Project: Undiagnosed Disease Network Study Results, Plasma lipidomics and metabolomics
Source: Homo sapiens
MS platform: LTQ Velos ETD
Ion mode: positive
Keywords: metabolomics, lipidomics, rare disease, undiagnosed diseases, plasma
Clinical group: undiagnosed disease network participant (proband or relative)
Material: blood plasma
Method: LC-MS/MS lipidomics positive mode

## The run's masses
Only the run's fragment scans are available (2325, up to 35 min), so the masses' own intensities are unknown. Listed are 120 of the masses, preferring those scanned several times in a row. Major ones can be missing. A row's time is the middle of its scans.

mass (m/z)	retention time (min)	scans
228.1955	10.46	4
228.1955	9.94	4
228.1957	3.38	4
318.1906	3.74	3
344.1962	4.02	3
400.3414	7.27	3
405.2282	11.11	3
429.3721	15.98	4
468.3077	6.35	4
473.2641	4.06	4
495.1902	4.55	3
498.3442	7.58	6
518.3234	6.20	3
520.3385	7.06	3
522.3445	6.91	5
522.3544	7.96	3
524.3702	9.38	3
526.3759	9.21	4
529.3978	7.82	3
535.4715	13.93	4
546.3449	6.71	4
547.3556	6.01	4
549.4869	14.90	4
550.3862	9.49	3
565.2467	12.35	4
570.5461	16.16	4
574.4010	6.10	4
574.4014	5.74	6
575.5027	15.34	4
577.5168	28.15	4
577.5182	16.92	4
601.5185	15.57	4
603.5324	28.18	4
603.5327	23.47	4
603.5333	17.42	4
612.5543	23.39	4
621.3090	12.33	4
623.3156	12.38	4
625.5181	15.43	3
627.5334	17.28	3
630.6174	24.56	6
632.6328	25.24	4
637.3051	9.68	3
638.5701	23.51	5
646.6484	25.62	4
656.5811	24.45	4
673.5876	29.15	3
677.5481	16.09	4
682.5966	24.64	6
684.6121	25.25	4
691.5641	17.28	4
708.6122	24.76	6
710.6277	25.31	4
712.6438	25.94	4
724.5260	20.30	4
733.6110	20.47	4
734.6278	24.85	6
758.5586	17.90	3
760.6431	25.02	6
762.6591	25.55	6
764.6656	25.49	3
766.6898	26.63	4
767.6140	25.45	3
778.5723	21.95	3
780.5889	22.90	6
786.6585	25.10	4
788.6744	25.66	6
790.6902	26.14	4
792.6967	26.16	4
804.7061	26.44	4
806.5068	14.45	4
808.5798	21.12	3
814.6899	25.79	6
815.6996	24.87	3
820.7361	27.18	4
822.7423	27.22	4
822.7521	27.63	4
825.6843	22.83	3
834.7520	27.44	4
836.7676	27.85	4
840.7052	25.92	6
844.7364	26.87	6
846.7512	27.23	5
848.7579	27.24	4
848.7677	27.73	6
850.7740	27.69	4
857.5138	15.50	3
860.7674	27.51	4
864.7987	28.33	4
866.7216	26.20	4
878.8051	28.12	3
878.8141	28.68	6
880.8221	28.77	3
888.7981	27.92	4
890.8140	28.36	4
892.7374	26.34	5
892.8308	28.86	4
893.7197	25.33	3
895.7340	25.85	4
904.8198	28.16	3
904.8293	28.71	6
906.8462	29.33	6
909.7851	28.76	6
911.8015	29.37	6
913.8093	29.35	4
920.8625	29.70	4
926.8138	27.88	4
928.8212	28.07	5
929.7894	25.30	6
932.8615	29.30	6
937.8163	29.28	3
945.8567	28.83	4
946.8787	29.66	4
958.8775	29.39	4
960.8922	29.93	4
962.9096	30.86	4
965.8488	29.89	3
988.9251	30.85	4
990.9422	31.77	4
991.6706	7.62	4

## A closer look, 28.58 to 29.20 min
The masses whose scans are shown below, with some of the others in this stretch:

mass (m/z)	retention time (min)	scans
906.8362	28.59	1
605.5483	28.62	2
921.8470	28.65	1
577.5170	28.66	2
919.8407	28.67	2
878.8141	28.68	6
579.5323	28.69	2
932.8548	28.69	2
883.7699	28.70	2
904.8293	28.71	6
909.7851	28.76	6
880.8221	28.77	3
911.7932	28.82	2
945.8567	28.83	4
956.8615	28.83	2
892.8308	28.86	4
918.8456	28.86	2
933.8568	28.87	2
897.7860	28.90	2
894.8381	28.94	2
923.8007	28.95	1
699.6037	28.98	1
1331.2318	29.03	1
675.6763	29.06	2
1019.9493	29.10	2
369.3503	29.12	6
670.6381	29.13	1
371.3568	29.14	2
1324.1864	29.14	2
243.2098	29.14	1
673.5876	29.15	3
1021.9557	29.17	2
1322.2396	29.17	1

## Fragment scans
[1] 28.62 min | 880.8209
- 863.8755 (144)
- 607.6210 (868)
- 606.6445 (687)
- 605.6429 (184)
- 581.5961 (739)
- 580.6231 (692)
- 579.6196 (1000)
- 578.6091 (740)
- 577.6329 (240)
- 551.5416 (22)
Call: Tentative composition C55H108NO6+. The selected precursor is its M+2 isotope peak.

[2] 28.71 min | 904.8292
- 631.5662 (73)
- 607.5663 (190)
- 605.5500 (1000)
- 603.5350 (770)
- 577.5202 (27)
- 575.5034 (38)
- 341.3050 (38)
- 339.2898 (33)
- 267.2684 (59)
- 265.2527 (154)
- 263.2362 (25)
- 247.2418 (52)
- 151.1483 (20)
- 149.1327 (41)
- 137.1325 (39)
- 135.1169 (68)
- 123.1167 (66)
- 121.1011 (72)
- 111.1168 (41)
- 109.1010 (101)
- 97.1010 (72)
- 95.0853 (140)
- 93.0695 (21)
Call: Level 3: TG 54:2 | C57H106O6 | [M+NH4]+.
Peak assignments:
  631.5662 = C41H75O4+
  607.5663 = C39H75O4+
  605.5500 = C39H73O4+
  603.5350 = C39H71O4+
  267.2684 = C18H35O+
  265.2527 = C18H33O+
  247.2418 = C18H31+
  149.1327 = C11H17+
  135.1169 = C10H15+
  123.1167 = C9H15+
  121.1011 = C9H13+
  111.1168 = C8H15+
  109.1010 = C8H13+
  97.1010 = C7H13+
  95.0853 = C7H11+

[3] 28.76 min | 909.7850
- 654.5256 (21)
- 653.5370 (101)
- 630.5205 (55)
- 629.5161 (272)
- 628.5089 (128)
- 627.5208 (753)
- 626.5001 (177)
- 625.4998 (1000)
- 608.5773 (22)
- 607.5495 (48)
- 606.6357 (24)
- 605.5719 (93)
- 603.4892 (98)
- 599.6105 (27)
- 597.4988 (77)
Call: Appears at about the same time as scan 2, and the two masses fit one molecule, C57H106O6, as [M+NH4]+ there and [M+Na]+ here. That would make the ion C57H106NaO6+.

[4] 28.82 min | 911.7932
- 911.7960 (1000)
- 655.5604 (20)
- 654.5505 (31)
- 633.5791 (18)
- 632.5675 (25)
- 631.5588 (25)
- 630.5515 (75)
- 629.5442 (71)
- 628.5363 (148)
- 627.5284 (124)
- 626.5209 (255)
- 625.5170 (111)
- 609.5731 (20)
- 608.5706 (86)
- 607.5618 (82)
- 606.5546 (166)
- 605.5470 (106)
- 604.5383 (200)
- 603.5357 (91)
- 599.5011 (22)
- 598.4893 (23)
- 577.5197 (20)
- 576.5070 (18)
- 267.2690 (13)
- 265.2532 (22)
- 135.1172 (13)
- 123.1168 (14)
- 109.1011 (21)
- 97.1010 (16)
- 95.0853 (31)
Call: Tentative composition C57H106NaO6+. (p = 0.82) Class: Glycerolipids. The selected precursor is its M+2 isotope peak.

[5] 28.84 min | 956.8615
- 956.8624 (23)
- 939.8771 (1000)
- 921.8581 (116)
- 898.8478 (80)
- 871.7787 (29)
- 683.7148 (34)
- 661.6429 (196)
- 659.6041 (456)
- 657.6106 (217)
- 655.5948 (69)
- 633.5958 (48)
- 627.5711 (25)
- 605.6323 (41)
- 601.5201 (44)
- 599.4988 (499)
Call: The ion is C61H114NO6+.

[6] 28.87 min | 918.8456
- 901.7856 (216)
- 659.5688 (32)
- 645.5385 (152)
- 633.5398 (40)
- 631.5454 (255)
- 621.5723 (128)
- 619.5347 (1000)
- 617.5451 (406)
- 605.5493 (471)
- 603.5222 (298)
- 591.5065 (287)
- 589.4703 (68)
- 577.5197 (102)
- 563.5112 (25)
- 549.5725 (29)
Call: The ion is C58H112NO6+. This scan alone may not settle the call.

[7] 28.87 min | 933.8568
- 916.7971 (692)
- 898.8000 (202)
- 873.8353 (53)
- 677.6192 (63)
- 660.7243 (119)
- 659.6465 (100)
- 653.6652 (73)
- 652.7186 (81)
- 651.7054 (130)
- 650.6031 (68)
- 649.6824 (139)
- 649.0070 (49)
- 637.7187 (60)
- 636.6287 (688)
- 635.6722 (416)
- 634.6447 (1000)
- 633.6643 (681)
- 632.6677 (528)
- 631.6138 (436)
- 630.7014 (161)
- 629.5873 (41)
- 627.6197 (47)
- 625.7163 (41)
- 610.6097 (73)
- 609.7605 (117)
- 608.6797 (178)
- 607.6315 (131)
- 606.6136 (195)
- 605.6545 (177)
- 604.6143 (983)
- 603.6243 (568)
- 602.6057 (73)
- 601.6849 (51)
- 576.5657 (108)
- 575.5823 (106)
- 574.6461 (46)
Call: Tentative composition C58H113N2O6+. This scan alone may not settle the call. (p = 0.79).
Peak assignments:
  873.8353 = C56H109N2O4+ (loss of C2H4O2)
  677.6192 = C42H81N2O4+
  659.6465 = C43H83N2O2+
  649.6824 = C44H89O2+
  636.6287 = C41H82NO3+
  635.6722 = C43H87O2+
  633.6643 = C42H85N2O+
  632.6677 = C43H86NO+
  631.6138 = C41H79N2O2+
  629.5873 = C42H77O3+
  627.6197 = C42H79N2O+

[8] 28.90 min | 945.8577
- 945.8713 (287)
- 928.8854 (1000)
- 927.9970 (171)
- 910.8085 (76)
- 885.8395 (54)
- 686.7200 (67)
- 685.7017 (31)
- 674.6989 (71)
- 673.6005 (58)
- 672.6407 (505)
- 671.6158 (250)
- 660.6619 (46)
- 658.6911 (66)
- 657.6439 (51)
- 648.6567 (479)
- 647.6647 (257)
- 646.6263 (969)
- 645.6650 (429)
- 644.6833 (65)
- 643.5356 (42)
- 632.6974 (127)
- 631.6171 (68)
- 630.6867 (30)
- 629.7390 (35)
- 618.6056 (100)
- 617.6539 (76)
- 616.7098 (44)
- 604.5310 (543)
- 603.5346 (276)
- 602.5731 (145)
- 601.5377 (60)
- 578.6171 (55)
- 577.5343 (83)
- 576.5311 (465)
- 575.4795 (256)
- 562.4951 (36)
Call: The ion is C59H113N2O6+. Another ion of the same compound would help confirm this. (p = 0.97).
Peak assignments:
  885.8395 = C57H109N2O4+ (loss of C2H4O2)
  672.6407 = C45H84O3+•
  671.6158 = C41H83O6+
  660.6619 = C44H86NO2+
  648.6567 = C47H84+•
  645.6650 = C43H85N2O+
  604.5310 = C38H70NO4+
  603.5346 = C39H71O4+
  602.5731 = C36H76NO5+
  601.5377 = C36H73O6+
  575.4795 = C35H63N2O4+

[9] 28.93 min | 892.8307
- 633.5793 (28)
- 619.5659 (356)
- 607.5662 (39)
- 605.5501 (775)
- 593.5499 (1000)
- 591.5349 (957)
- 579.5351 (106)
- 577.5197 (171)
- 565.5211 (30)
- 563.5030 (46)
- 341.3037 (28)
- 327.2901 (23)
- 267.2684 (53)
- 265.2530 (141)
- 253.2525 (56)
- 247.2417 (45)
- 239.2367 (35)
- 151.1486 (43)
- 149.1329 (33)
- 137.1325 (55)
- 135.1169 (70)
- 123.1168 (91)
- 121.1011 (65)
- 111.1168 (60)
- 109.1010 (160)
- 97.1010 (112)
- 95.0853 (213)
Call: triacylglycerol; TG 53:1; C56H106O6; [M+NH4]+.
Peak assignments:
  619.5659 = C40H75O4+
  605.5501 = C39H73O4+
  593.5499 = C38H73O4+
  591.5349 = C38H71O4+
  579.5351 = C37H71O4+
  577.5197 = C37H69O4+
  563.5030 = C36H67O4+
  267.2684 = C18H35O+
  265.2530 = C18H33O+
  253.2525 = C17H33O+
  247.2417 = C18H31+
  151.1486 = C11H19+
  137.1325 = C10H17+
  135.1169 = C10H15+
  123.1168 = C9H15+
  121.1011 = C9H13+
  111.1168 = C8H15+
  109.1010 = C8H13+
  97.1010 = C7H13+
  95.0853 = C7H11+

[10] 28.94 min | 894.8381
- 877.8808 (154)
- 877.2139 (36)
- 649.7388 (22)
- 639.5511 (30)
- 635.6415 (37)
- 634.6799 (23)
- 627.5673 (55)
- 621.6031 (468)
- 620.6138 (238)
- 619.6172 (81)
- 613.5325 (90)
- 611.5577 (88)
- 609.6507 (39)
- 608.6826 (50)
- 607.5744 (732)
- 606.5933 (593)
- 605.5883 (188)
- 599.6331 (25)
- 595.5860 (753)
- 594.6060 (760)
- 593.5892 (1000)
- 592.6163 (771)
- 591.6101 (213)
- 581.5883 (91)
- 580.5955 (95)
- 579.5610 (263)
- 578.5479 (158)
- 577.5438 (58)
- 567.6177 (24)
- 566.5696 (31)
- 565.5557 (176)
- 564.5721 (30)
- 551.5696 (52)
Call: Tentative composition C56H110NO6+. The selected precursor is its M+2 isotope peak.

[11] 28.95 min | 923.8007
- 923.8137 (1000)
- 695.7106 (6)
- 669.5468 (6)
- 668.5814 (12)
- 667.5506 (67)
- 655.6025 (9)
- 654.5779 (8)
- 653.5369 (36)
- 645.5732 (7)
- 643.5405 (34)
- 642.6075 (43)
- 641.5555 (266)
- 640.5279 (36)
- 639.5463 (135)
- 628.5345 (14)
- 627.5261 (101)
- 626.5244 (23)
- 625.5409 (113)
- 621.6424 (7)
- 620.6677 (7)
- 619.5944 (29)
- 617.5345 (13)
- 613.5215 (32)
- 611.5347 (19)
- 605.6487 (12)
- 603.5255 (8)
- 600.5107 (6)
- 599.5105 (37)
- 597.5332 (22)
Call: Tentative composition C58H108NaO6+. Another ion of the same compound would help confirm this.

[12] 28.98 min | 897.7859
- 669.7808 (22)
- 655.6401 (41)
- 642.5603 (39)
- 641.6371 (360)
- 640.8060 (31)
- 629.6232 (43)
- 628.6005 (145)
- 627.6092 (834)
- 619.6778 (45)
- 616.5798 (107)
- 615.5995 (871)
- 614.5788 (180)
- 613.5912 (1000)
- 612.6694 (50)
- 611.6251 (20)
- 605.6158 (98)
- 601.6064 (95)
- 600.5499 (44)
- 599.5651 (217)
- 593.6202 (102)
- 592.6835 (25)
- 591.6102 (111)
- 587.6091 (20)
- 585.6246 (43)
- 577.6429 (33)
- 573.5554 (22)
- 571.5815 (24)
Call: Elutes with scan 9, and the two masses fit one molecule, C56H106O6, as [M+NH4]+ there and [M+Na]+ here. That would make the ion C56H106NaO6+.
Peak assignments:
  655.6401 = C45H83O2+
  629.6232 = C43H81O2+
  627.6092 = C43H79O2+
  616.5798 = C41H76O3+•
  593.6202 = C40H81O2+

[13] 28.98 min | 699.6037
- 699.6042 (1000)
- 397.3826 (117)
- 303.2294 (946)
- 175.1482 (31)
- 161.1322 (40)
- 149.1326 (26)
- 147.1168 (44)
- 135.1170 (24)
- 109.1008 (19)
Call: [M+Na]+ of C47H80O2; probably SE 29:1/18:2, CCCCCC=CCC=CCCCCCCCC(=O)OC1CCC2(C)C(=CCC3C2CCC2(C)C(C(C)CCC(CC)C(C)C)CCC32)C1 or a near isomer. (p = 0.80). Class: Steroids and steroid derivatives.
Peak assignments:
  699.6042 = C47H80NaO2+ precursor
  397.3826 = C29H49+
  303.2294 = C18H32NaO2+
  161.1322 = C12H17+
  147.1168 = C11H15+

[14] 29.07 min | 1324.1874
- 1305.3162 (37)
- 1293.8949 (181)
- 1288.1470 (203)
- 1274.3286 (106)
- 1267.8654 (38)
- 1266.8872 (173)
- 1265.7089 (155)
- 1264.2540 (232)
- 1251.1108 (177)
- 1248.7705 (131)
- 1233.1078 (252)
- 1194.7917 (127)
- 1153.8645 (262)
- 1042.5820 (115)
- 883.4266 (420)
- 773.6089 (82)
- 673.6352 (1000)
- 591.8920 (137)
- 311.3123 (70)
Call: The ion is C90H156NaO4+. Another ion of the same compound would help confirm this. Some main peaks are unassigned, so the spectrum may be mixed.

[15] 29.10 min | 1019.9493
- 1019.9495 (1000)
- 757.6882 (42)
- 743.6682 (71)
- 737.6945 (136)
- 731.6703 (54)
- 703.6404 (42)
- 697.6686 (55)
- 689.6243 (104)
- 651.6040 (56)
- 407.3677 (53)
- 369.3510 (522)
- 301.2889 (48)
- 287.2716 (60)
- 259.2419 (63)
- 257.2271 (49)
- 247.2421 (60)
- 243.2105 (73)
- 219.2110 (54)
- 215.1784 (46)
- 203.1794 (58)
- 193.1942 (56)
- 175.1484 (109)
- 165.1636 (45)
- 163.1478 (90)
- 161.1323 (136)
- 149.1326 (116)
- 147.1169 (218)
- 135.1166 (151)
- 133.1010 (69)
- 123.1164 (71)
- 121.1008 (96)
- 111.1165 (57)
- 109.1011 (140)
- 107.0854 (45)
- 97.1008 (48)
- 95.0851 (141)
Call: Likely formula C72H122O2 ([M+H]+, ion C72H123O2+). This scan alone may not settle the call. (p = 0.70).
Possible structures for C72H122O2 [M+H]+ (probability):
  CC(C)CCCC(C)C1CCC2C3CC=C4CC(CCCCCCCCC=CCCCCCCCC(=O)OC5CCC6(C)C(=CCC7C6CCC6(C)C(C(C)CCCC(C)C)CCC76)C5)CCC4(C)C3CCC12C: 0.25
  other: 0.75
Peak assignments:
  1019.9495 = C72H123O2+ precursor
  757.6882 = C53H89O2+
  743.6682 = C52H87O2+
  737.6945 = C54H89+
  731.6703 = C51H87O2+
  703.6404 = C49H83O2+
  689.6243 = C48H81O2+
  651.6040 = C45H79O2+
  407.3677 = C30H47+
  369.3510 = C27H45+
  301.2889 = C22H37+
  259.2419 = C19H31+
  257.2271 = C19H29+
  247.2421 = C18H31+
  243.2105 = C18H27+
  219.2110 = C16H27+
  215.1784 = C16H23+
  203.1794 = C15H23+
  193.1942 = C14H25+
  175.1484 = C13H19+
  165.1636 = C12H21+
  163.1478 = C12H19+
  161.1323 = C12H17+
  149.1326 = C11H17+
  147.1169 = C11H15+
  135.1166 = C10H15+
  133.1010 = C10H13+
  123.1164 = C9H15+
  121.1008 = C9H13+
  111.1165 = C8H15+
  109.1011 = C8H13+
  107.0854 = C8H11+
  97.1008 = C7H13+
  95.0851 = C7H11+

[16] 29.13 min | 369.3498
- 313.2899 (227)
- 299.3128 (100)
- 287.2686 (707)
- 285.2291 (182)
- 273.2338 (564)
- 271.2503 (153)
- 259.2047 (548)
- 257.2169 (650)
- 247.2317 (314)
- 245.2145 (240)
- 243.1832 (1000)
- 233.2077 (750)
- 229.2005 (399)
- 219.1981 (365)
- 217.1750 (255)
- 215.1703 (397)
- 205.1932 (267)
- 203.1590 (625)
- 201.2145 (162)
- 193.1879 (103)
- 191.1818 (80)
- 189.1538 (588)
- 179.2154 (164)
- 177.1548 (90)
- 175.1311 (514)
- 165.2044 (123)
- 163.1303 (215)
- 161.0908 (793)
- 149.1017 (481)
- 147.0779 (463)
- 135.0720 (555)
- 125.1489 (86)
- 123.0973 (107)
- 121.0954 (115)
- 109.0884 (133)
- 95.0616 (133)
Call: The ion is C27H45+. This scan alone may not settle the call. Some main peaks are unassigned, so the spectrum may be mixed.

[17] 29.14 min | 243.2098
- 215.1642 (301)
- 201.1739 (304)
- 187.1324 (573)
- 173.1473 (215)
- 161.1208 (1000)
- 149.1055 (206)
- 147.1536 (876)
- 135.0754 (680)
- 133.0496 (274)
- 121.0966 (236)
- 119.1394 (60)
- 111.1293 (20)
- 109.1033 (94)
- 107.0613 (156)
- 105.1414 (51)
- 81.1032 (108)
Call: The ion is C18H27+. This scan alone may not settle the call. Some main peaks are unassigned, so the spectrum may be mixed.

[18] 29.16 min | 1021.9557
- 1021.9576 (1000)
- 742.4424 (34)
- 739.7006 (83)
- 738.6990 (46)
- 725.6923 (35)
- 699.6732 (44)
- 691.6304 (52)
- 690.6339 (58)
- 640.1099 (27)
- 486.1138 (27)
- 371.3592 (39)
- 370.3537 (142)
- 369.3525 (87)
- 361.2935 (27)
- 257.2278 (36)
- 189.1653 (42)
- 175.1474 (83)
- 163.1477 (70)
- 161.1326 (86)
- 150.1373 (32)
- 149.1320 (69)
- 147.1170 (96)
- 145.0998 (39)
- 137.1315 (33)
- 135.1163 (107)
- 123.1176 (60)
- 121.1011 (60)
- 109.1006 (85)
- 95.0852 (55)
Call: Tentative composition C72H123O2+. The selected precursor is its M+2 isotope peak. (p = 0.69)

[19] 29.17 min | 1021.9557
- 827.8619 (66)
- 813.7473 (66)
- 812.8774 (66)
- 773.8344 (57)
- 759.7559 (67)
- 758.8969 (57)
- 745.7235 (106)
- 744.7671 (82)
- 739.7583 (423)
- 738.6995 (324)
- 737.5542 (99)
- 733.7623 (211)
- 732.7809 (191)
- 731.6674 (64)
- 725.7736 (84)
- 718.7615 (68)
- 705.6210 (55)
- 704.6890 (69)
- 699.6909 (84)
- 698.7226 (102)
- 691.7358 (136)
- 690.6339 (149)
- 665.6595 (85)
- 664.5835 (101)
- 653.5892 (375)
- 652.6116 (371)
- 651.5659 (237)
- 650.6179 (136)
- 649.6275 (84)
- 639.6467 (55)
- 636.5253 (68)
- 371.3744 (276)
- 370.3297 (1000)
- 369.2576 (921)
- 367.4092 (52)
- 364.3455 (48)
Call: Tentative composition C72H123O2+. The selected precursor is its M+2 isotope peak.

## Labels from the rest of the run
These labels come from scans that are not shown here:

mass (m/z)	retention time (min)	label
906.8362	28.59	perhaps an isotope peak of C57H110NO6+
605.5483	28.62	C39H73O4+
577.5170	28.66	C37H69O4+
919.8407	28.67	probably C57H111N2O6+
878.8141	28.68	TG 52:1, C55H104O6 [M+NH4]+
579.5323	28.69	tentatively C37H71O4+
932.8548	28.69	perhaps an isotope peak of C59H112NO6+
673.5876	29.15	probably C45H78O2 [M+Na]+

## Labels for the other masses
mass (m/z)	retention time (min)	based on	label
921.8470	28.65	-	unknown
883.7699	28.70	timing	probably [M+Na]+ of the molecule that gives 878.8141 (TG 52:1)
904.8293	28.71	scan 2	TG 54:2, C57H106O6 [M+NH4]+
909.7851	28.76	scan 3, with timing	probably [M+Na]+ of the molecule that gives 904.8293 (TG 54:2)
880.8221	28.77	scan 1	perhaps an isotope peak of C55H108NO6+
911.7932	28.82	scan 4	perhaps an isotope peak of C57H106NaO6+
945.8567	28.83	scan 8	probably C59H113N2O6+
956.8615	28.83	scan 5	probably C61H114NO6+
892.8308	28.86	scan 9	TG 53:1, C56H106O6 [M+NH4]+
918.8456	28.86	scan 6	probably C58H112NO6+
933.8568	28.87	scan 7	tentatively C58H113N2O6+
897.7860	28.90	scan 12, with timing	probably [M+Na]+ of the molecule that gives 892.8308 (TG 53:1)
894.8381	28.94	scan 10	perhaps an isotope peak of C56H110NO6+
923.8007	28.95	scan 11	tentatively C58H108NaO6+
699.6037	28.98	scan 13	likely SE 29:1/18:2 or an isomer, C47H80O2 [M+Na]+
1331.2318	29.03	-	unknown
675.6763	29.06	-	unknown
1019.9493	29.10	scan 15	probably C72H122O2 [M+H]+
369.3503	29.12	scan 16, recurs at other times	probably C27H45+ (the spectrum may be mixed) (perhaps background, or a peak's tail)
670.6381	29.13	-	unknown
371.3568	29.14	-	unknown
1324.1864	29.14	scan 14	probably C90H156NaO4+ (the spectrum may be mixed)
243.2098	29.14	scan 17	probably C18H27+ (the spectrum may be mixed)
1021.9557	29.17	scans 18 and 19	perhaps an isotope peak of C72H123O2+
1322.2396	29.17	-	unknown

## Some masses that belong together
- At 28.68 min, 2 masses probably come from one molecule, TG 52:1 (C55H104O6): 878.8141 [M+NH4]+ and 883.7699 [M+Na]+.
- At 28.71 min, 2 masses probably come from one molecule, TG 54:2 (C57H106O6): 904.8293 [M+NH4]+ and 909.7851 [M+Na]+.
- At 28.86 min, 2 masses probably come from one molecule, TG 53:1 (C56H106O6): 892.8308 [M+NH4]+ and 897.7860 [M+Na]+.